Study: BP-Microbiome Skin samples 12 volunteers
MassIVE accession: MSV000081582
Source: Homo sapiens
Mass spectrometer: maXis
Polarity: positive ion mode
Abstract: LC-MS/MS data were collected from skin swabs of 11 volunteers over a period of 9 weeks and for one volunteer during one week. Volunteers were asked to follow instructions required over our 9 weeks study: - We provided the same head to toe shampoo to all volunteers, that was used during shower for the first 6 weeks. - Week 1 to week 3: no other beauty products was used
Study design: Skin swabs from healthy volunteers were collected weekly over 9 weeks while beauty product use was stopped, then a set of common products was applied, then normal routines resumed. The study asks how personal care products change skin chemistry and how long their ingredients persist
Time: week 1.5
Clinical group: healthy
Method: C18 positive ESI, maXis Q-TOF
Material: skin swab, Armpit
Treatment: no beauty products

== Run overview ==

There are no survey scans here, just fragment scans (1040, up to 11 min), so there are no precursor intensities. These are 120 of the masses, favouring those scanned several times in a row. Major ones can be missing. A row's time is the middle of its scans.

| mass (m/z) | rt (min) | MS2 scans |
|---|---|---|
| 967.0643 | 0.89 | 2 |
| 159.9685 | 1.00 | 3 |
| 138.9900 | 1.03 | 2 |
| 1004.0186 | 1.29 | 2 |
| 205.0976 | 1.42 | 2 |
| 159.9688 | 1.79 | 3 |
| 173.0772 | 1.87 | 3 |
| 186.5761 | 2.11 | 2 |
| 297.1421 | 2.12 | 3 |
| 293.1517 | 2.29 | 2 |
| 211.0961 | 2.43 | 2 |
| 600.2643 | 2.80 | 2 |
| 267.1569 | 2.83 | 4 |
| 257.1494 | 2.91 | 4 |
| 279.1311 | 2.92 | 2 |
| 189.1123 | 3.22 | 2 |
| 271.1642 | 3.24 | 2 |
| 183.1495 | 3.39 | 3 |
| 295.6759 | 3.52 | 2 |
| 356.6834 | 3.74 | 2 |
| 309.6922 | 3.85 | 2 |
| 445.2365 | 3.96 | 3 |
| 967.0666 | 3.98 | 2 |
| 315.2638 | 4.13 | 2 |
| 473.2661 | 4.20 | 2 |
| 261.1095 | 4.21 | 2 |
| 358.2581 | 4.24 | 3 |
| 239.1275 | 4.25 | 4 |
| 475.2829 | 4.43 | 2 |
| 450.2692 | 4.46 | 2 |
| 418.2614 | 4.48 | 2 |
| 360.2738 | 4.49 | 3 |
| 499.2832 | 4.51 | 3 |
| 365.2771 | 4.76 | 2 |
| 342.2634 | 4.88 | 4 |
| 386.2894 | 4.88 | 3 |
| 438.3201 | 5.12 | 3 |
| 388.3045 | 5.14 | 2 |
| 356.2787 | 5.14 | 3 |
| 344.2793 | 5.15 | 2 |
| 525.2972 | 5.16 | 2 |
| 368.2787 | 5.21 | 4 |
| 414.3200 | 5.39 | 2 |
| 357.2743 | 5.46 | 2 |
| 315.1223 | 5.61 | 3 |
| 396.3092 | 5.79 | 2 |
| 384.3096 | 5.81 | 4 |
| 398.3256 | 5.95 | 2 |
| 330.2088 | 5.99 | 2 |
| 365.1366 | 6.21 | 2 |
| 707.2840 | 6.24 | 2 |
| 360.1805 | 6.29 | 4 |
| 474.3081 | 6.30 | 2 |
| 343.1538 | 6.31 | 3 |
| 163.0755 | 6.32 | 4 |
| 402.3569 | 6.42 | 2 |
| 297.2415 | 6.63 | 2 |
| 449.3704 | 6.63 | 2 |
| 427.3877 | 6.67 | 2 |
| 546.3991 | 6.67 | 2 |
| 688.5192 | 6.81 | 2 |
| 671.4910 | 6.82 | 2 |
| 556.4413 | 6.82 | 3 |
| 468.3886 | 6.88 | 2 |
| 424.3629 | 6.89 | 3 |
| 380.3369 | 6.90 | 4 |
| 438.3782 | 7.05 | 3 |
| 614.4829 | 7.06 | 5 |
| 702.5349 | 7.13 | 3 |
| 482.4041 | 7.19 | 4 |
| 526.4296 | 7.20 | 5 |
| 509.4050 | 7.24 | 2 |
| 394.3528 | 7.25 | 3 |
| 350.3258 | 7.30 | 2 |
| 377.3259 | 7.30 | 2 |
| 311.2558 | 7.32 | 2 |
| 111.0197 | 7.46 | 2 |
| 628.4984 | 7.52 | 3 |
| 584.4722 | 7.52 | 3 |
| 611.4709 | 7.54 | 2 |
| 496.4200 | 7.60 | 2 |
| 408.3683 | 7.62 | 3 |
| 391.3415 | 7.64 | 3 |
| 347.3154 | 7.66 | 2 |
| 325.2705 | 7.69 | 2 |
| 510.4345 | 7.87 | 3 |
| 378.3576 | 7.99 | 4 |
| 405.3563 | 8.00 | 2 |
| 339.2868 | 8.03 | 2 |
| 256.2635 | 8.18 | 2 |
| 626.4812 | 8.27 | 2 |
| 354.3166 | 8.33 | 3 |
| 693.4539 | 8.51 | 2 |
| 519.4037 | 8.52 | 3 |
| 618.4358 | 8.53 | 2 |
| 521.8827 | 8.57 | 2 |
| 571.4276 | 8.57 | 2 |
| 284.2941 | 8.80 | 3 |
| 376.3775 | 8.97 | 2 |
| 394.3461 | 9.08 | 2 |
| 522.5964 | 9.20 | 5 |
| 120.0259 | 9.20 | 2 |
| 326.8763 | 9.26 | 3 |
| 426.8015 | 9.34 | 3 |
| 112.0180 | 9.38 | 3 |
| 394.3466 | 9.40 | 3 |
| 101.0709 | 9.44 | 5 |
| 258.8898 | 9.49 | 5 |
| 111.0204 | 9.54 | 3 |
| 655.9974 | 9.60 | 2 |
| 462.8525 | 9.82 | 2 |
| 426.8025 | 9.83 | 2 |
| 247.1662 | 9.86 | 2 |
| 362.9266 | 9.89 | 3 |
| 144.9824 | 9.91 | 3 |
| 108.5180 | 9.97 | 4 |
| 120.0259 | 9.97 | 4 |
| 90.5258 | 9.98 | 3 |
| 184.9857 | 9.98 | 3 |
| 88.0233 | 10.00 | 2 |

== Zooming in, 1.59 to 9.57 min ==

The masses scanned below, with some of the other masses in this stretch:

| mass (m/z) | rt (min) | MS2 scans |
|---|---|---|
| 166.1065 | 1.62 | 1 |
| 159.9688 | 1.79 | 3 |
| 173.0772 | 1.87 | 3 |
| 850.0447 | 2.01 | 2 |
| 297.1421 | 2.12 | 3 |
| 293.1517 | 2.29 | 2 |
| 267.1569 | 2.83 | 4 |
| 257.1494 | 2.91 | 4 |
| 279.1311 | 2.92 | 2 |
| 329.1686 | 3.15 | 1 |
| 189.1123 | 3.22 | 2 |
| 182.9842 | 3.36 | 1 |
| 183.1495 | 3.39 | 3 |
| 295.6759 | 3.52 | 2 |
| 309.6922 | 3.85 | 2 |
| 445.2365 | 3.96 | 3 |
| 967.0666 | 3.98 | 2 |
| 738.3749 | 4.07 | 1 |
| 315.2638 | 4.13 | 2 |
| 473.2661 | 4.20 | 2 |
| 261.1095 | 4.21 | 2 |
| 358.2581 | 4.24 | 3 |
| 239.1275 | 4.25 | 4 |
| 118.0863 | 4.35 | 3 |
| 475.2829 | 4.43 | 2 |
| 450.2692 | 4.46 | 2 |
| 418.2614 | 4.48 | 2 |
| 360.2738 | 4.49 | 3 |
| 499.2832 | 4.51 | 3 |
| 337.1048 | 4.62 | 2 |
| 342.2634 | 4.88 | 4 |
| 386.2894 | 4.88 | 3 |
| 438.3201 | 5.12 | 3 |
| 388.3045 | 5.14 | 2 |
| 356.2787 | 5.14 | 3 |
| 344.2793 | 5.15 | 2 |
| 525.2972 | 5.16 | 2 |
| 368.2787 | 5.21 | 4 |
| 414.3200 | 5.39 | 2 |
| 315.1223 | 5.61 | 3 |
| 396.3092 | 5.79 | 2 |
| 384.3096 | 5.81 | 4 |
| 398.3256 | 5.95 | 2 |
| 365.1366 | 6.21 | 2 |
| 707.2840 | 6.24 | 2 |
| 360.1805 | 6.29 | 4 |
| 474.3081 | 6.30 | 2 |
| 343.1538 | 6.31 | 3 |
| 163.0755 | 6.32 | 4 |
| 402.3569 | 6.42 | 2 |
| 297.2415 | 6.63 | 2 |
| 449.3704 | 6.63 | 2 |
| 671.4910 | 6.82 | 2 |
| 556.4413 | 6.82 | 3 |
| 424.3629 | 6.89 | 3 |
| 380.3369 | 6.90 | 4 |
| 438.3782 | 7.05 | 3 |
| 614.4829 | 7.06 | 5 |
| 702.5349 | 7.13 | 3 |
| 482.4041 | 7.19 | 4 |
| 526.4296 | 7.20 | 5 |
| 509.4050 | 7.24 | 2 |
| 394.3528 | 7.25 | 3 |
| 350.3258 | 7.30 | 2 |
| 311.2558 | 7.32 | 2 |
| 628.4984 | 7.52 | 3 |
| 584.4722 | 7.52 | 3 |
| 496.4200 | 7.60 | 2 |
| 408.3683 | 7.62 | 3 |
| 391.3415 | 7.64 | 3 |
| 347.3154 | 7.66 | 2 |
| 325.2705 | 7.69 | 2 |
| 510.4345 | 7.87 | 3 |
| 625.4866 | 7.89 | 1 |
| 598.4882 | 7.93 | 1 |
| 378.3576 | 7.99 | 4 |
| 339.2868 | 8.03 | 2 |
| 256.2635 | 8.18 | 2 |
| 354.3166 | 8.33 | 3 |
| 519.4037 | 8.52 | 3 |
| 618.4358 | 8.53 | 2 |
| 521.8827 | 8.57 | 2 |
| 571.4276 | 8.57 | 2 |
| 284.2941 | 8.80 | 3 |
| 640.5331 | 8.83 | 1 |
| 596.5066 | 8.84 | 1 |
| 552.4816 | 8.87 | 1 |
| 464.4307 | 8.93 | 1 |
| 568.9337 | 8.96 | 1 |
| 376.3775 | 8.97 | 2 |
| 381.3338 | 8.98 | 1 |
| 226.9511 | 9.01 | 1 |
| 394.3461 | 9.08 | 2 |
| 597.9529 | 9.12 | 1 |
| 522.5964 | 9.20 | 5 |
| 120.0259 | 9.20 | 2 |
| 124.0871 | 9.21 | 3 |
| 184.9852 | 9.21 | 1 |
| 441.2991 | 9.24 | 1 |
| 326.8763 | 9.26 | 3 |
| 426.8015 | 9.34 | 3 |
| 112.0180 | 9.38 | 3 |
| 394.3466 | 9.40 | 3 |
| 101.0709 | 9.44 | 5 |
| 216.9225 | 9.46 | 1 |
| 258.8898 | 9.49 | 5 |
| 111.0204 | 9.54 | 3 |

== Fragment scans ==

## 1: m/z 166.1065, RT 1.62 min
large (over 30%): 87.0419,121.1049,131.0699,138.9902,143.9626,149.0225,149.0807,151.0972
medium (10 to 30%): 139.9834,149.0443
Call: Precursor loses NH3 to 149.0807, H2O + NH3 to 131.0699.

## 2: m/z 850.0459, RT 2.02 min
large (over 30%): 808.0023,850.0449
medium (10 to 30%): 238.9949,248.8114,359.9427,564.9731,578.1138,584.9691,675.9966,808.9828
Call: Precursor loses C3H6 to 808.0023.

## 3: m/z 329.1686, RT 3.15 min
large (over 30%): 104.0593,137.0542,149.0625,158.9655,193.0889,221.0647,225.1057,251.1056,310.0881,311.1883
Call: The ion is C15H25N2O6+. A better scan would help confirm this. Some main peaks are unassigned, so the spectrum may be mixed.

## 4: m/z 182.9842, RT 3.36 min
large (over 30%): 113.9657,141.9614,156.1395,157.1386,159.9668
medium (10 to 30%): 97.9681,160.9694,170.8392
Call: Reads as inorganic or metal-containing ion.

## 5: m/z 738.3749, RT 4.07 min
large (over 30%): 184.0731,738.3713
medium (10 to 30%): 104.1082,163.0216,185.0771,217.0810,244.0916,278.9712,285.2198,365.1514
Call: By mass alone: 104.1082 C5H14NO+. Possible markers: 104.1082 (choline).

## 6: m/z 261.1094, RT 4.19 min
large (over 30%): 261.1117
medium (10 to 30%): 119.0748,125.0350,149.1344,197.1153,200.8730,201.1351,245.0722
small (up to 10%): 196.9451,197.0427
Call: Tentative composition C13H18NaO4+. A better scan would help confirm this.

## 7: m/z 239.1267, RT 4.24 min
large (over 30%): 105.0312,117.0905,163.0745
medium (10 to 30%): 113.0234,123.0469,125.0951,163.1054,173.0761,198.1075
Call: Likely formula C13H18O4 ([M+H]+, ion C13H19O4+). Class: Benzene and substituted derivatives. A better scan would help confirm this.
Peak formulas, by exact mass:
  m/z 113.0234 C5H5O3+ loss of C8H14O
  m/z 117.0905 C6H13O2+ loss of C7H6O2
  m/z 125.0951 C8H13O+ loss of C5H6O3
  m/z 163.0745 C10H11O2+ loss of C3H8O2

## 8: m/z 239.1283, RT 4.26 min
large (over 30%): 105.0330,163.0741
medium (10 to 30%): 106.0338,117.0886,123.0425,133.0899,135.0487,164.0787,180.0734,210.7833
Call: Likely formula C13H18O4 ([M+H]+, ion C13H19O4+). A better scan would help confirm this.
Peak formulas, by exact mass:
  m/z 105.0330 C7H5O+ loss of C6H14O3
  m/z 123.0425 C7H7O2+ loss of C6H12O2
  m/z 163.0741 C10H11O2+ loss of C3H8O2
Structure candidates for C13H18O4 [M+H]+, most likely first:
  1-(2-hydroxypropoxy)propan-2-yl benzoate, CC(O)COCC(C)OC(=O)c1ccccc1: 0.37
  1-(1-hydroxypropan-2-yloxy)propan-2-yl benzoate, CC(CO)OCC(C)OC(=O)c1ccccc1: 0.08
  something else: 0.55

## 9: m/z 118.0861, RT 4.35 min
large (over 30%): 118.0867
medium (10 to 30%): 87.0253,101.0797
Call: The ion is C5H12NO2+. A better scan would help confirm this.

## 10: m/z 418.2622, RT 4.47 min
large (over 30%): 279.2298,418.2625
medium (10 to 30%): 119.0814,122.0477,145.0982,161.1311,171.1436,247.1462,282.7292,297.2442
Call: Tentative composition C21H40NO5S+. A better scan would help confirm this.

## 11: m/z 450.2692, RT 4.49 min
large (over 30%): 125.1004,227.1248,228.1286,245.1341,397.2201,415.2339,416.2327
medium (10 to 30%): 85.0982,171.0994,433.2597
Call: The ion is C21H40NO9+. A better scan would help confirm this. Some main peaks are unassigned, so the spectrum may be mixed.

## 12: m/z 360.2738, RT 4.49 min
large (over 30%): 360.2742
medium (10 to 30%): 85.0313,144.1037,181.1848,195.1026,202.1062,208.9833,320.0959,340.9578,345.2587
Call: Tentative composition C19H38NO5+. A better scan would help confirm this. Some main peaks are unassigned, so the spectrum may be mixed.

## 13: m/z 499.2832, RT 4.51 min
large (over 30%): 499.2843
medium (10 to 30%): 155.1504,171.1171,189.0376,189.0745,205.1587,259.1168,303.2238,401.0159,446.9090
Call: Likely formula C25H42N2O6S ([M+H]+, ion C25H43N2O6S+). A better scan would help confirm this.
Peak formulas, by exact mass:
  m/z 171.1171 C13H15+
  m/z 205.1587 C14H21O+
  m/z 499.2843 C25H43N2O6S+ (precursor)
Structure candidates for C25H42N2O6S [M+H]+, most likely first:
  Leukotriene D-3, CCCCCCCCC=CC=CC=CC(SCC(N)C(=O)NCC(=O)O)C(O)CCCC(=O)O: 0.30
  something else: 0.70

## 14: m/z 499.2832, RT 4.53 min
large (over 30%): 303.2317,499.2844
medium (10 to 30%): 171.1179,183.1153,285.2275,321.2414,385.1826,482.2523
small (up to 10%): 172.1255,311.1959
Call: Tentative composition C25H43N2O6S+.
Peak formulas, by exact mass:
  m/z 171.1179 C13H15+
  m/z 183.1153 C14H15+
  m/z 303.2317 C20H31O2+ loss of C5H12N2O4S
  m/z 311.1959 C16H27N2O4+ loss of C9H16O2S
  m/z 321.2414 C20H33O3+ loss of C5H10N2O3S
  m/z 385.1826 C23H29O3S+
  m/z 482.2523 C25H40NO6S+ loss of NH3
  m/z 499.2844 C25H43N2O6S+ (precursor)
Structure candidates for C25H42N2O6S [M+H]+, most likely first:
  Leukotriene D-3, CCCCCCCCC=CC=CC=CC(SCC(N)C(=O)NCC(=O)O)C(O)CCCC(=O)O: 0.38
  something else: 0.62

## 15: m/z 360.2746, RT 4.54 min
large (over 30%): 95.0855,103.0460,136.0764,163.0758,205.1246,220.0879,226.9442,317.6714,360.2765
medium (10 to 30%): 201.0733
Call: Tentative composition C19H38NO5+. A better scan would help confirm this.

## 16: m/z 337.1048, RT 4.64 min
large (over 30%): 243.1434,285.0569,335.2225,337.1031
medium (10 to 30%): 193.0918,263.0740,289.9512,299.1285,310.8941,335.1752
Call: Tentative composition C18H18NaO5+. Another ion of the same compound would help confirm this.

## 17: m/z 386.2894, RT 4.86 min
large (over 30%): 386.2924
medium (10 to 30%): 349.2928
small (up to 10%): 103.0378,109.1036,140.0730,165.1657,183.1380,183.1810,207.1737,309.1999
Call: Tentative composition C21H40NO5+. A better scan would help confirm this.

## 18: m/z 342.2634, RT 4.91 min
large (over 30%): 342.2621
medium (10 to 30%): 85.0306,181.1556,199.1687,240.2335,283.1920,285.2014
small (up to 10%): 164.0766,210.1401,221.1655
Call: Tentative composition C19H36NO4+.

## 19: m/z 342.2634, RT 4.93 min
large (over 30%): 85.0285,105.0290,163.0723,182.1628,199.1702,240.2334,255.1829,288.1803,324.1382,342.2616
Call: Tentative composition C19H36NO4+. A better scan would help confirm this.

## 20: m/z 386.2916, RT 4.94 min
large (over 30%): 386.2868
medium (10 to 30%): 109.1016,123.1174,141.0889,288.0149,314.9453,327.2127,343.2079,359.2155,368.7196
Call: Tentative composition C21H40NO5+. A better scan would help confirm this. Some main peaks are unassigned, so the spectrum may be mixed.

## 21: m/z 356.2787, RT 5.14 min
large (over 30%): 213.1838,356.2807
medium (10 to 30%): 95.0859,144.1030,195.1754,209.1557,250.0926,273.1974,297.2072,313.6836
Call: Tentative composition C20H38NO4+.

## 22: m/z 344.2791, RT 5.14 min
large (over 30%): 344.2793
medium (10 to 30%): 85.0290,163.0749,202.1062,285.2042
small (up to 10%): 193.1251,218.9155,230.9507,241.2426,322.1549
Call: The ion is C19H38NO4+. A better scan would help confirm this.

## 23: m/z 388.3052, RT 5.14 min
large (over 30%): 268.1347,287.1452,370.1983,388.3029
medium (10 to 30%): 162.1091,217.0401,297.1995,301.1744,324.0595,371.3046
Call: Tentative composition C21H42NO5+. A better scan would help confirm this. Some main peaks are unassigned, so the spectrum may be mixed.

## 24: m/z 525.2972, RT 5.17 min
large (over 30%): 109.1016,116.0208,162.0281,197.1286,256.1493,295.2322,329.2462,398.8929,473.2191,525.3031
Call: By mass alone: 109.1016 C8H13+.

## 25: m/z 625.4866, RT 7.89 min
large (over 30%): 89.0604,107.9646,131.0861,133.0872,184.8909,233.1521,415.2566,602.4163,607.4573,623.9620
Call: Tentative composition C33H69O10+. Another ion of the same compound would help confirm this. Some main peaks are unassigned, so the spectrum may be mixed.

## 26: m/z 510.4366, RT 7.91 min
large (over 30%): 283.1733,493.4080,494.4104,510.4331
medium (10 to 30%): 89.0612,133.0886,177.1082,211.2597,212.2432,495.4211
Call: Tentative composition C27H60NO7+. Another ion of the same compound would help confirm this.
Peak formulas, by exact mass:
  m/z 283.1733 C12H27O7+
  m/z 493.4080 C27H57O7+ loss of NH3
  m/z 510.4331 C27H60NO7+ (precursor)

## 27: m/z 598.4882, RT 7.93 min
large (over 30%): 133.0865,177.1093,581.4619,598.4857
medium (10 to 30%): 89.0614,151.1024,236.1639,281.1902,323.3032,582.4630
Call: Tentative composition C31H68NO9+.

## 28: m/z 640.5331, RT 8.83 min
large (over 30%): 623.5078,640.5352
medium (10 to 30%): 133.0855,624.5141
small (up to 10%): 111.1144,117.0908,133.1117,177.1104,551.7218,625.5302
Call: Tentative composition C34H74NO9+. A better scan would help confirm this.
Peak formulas, by exact mass:
  m/z 117.0908 C6H13O2+
  m/z 623.5078 C34H71O9+ loss of NH3
  m/z 640.5352 C34H74NO9+ (precursor)
Structure candidates for C34H70O9 [M+NH4]+, most likely first:
  CCCCCCCCCCCCCCCCCCOCCOCCOCCOCCOCCOCCOCCOCCO: 0.32
  something else: 0.68

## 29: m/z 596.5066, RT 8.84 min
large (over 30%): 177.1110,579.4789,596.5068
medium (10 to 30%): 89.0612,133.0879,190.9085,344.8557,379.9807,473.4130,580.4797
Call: The ion is C32H70NO8+. A better scan would help confirm this. Some main peaks are unassigned, so the spectrum may be mixed.

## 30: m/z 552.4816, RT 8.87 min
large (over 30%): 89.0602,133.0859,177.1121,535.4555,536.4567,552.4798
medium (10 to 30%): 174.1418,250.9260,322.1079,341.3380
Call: Tentative composition C30H66NO7+. A better scan would help confirm this.

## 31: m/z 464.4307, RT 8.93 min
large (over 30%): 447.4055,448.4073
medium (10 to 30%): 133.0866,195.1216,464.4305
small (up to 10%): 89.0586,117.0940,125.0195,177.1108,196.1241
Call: Likely formula C26H54O5 ([M+NH4]+, ion C26H58NO5+). A better scan would help confirm this.
Peak formulas, by exact mass:
  m/z 195.1216 C8H19O5+
  m/z 447.4055 C26H55O5+ loss of NH3
  m/z 464.4305 C26H58NO5+ (precursor)
Structure candidates for C26H54O5 [M+NH4]+, most likely first:
  2-[2-[2-(2-octadecoxyethoxy)ethoxy]ethoxy]ethanol, CCCCCCCCCCCCCCCCCCOCCOCCOCCOCCO: 0.24
  something else: 0.76

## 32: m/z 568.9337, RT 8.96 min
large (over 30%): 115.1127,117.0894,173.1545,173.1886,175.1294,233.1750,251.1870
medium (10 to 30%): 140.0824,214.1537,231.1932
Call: By mass alone: 173.1886 C11H25O+, 115.1127 C7H15O+.

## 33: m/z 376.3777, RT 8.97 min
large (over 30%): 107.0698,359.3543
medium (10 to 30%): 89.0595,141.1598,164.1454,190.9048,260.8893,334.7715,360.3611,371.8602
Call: Tentative composition C22H50NO3+.
Peak formulas, by exact mass:
  m/z 107.0698 C4H11O3+
  m/z 359.3543 C22H47O3+ loss of NH3
Structure candidates for C22H46O3 [M+NH4]+, most likely first:
  2-(2-octadecoxyethoxy)ethanol, CCCCCCCCCCCCCCCCCCOCCOCCO: 0.38
  something else: 0.62

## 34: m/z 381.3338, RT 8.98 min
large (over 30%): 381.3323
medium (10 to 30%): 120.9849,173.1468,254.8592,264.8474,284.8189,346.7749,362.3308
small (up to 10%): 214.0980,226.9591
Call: The ion is C22H46NaO3+. Another ion of the same compound would help confirm this.

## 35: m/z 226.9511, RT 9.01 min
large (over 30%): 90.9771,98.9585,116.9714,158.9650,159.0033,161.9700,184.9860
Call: Reads as salt cluster ion. A better scan would help confirm this.

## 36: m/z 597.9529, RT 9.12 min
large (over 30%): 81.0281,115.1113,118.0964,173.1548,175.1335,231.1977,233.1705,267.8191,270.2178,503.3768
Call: By mass alone: 173.1548 C10H21O2+, 118.0964 C4H12N3O+.

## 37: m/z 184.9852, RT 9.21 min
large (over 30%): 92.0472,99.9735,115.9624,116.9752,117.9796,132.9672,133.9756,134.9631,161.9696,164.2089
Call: Reads as inorganic or metal-containing ion. A better scan would help confirm this.

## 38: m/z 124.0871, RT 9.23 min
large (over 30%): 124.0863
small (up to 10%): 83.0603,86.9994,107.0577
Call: The ion is C6H10N3+.

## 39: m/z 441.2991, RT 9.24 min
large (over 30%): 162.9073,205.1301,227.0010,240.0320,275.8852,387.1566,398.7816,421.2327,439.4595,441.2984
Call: Tentative composition C26H42NaO4+. Another ion of the same compound would help confirm this. Some main peaks are unassigned, so the spectrum may be mixed.

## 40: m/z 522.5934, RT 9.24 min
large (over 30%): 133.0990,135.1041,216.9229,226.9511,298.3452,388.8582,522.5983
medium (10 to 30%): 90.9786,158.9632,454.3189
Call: No annotation.

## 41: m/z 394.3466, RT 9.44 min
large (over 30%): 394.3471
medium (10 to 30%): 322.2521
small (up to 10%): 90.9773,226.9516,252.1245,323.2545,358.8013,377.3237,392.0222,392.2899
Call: The ion is C28H44N+. A better scan would help confirm this.

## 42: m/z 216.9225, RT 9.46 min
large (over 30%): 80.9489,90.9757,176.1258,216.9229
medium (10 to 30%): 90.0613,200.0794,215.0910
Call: Reads as inorganic or metal-containing ion. A better scan would help confirm this.

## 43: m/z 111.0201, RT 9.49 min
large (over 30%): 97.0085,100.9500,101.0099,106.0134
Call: Tentative composition C2H8O3P+. A better scan would help confirm this. Some main peaks are unassigned, so the spectrum may be mixed.

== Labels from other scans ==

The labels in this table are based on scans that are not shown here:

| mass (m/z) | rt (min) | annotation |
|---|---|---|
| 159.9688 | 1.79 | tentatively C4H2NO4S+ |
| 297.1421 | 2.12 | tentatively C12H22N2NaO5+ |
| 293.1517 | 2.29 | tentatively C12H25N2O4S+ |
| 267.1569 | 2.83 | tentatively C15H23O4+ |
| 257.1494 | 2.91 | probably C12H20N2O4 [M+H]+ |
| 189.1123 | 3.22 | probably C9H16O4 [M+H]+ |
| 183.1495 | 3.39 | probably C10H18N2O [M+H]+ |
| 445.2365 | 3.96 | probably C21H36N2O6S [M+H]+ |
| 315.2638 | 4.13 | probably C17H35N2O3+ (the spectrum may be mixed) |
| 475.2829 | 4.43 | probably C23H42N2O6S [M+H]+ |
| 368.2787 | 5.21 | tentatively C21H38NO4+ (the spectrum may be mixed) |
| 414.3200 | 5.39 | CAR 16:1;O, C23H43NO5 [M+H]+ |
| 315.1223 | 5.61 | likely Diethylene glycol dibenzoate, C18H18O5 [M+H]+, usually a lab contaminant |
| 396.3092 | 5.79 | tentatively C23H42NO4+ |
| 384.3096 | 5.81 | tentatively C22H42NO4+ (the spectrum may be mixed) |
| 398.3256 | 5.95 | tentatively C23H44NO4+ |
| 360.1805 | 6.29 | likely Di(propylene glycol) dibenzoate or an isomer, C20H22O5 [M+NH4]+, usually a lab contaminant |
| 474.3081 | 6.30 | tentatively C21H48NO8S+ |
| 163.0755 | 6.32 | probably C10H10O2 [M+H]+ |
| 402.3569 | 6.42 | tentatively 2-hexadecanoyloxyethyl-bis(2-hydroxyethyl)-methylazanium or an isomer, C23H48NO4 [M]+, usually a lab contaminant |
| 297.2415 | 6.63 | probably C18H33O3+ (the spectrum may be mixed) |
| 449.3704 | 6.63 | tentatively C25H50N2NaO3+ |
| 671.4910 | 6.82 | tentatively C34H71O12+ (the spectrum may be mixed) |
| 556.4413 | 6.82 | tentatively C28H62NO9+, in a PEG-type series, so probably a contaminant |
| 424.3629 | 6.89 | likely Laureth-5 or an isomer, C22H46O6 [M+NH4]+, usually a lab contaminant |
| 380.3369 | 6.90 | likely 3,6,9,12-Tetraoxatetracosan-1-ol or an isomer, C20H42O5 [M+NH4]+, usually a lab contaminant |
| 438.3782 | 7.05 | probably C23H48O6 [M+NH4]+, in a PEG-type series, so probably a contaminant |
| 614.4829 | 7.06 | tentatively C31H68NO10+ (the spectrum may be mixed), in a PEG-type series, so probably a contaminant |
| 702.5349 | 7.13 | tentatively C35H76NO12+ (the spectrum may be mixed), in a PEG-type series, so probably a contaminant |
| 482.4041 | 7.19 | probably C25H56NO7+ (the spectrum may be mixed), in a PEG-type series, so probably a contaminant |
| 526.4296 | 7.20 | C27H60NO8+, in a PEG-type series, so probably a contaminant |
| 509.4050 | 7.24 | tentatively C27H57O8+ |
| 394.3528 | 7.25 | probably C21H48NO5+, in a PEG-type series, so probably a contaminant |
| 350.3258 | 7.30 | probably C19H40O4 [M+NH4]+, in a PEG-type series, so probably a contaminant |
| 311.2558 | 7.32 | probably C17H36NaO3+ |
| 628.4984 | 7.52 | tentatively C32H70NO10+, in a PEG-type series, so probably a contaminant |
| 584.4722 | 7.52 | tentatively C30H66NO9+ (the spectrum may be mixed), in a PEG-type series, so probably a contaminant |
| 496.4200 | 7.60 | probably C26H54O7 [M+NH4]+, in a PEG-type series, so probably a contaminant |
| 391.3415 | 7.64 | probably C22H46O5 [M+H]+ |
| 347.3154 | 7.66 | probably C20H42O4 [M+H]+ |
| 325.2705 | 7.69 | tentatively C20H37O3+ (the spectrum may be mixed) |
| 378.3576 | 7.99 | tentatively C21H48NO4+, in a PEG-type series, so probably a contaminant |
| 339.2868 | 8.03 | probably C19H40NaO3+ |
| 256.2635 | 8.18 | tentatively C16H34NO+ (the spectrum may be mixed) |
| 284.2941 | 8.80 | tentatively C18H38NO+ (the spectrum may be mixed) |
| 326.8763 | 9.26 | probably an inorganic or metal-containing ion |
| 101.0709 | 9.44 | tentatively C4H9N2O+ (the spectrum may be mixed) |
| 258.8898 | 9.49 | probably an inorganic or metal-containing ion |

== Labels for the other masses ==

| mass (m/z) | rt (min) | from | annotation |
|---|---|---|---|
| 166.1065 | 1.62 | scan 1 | unlabelled |
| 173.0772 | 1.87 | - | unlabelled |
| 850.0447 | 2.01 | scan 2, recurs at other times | unlabelled (perhaps background, or a peak's tail) |
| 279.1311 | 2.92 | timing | probably [M+Na]+ of the molecule that gives 257.1494 (C12H20N2O4) |
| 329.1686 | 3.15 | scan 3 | probably C15H25N2O6+ (the spectrum may be mixed) |
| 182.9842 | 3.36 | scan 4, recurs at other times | probably an inorganic or metal-containing ion (perhaps background, or a peak's tail) |
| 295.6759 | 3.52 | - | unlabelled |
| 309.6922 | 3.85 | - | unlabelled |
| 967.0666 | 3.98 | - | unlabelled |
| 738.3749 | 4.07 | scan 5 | unlabelled |
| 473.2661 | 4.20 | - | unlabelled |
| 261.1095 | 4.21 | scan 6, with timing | probably [M+Na]+ of the molecule that gives 239.1275 (C13H18O4) |
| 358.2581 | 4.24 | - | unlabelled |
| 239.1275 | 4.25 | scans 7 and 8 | probably C13H18O4 [M+H]+ |
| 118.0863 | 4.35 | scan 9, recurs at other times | probably C5H12NO2+ (perhaps background, or a peak's tail) |
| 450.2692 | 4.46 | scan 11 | probably C21H40NO9+ (the spectrum may be mixed) |
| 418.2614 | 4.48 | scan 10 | tentatively C21H40NO5S+ |
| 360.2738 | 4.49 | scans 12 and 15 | tentatively C19H38NO5+ (the spectrum may be mixed) |
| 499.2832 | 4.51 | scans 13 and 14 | probably C25H42N2O6S [M+H]+ |
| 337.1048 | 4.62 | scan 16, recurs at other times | tentatively C18H18NaO5+ (perhaps background, or a peak's tail) |
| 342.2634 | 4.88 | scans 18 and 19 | tentatively C19H36NO4+ |
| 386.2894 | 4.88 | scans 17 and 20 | tentatively C21H40NO5+ |
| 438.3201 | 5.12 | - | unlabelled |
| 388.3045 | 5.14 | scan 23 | tentatively C21H42NO5+ (the spectrum may be mixed) |
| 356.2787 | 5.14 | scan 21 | tentatively C20H38NO4+ |
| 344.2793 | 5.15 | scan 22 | probably C19H38NO4+ |
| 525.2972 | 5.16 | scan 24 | unlabelled |
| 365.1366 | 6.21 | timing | probably [M+Na]+ of the molecule that gives 360.1805 (likely Di(propylene glycol) dibenzoate or an isomer), usually a lab contaminant |
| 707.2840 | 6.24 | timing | probably [2M+Na]+ of the molecule that gives 360.1805 (likely Di(propylene glycol) dibenzoate or an isomer), usually a lab contaminant |
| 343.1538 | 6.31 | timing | probably [M+H]+ of the molecule that gives 360.1805 (likely Di(propylene glycol) dibenzoate or an isomer), usually a lab contaminant |
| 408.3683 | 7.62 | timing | probably [M+NH4]+ of the molecule that gives 391.3415 (C22H46O5) |
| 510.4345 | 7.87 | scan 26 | tentatively C27H60NO7+, in a PEG-type series, so probably a contaminant |
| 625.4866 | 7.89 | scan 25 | tentatively C33H69O10+ (the spectrum may be mixed) |
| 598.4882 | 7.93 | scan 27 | tentatively C31H68NO9+, in a PEG-type series, so probably a contaminant |
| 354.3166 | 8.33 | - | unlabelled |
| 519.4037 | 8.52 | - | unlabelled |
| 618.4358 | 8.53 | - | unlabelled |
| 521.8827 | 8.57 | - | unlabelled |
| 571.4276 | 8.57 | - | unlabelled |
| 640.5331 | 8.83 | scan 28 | tentatively C34H74NO9+ |
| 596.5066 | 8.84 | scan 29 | probably C32H70NO8+ (the spectrum may be mixed) |
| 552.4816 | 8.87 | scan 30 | tentatively C30H66NO7+ |
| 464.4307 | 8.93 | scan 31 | probably C26H54O5 [M+NH4]+ |
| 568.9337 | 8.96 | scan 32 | unlabelled |
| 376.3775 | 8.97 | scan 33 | tentatively C22H50NO3+ |
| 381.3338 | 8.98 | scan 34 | probably C22H46NaO3+ |
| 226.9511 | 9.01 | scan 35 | probably a salt cluster ion |
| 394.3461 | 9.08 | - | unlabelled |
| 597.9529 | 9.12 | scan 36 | unlabelled |
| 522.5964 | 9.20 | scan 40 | unlabelled |
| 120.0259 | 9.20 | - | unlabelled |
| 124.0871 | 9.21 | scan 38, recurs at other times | probably C6H10N3+ (perhaps background, or a peak's tail) |
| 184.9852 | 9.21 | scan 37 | probably an inorganic or metal-containing ion |
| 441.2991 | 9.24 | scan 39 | tentatively C26H42NaO4+ (the spectrum may be mixed) |
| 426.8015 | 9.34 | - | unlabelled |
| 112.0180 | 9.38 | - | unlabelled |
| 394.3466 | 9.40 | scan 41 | probably C28H44N+ |
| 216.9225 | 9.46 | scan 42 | probably an inorganic or metal-containing ion |
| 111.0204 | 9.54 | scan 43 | tentatively C2H8O3P+ (the spectrum may be mixed) |

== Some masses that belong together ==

- At 2.91 min, 2 masses probably come from one molecule, C12H20N2O4: 257.1494 [M+H]+ and 279.1311 [M+Na]+.
- At 4.25 min, 2 masses probably come from one molecule, C13H18O4: 239.1275 [M+H]+ and 261.1095 [M+Na]+.
- At 6.29 min, 4 masses probably come from one molecule, likely Di(propylene glycol) dibenzoate or an isomer (C20H22O5), usually a lab contaminant: 360.1805 [M+NH4]+, 343.1538 [M+H]+, 365.1366 [M+Na]+ and 707.2840 [2M+Na]+.
- At 7.64 min, 2 masses probably come from one molecule, C22H46O5: 391.3415 [M+H]+ and 408.3683 [M+NH4]+.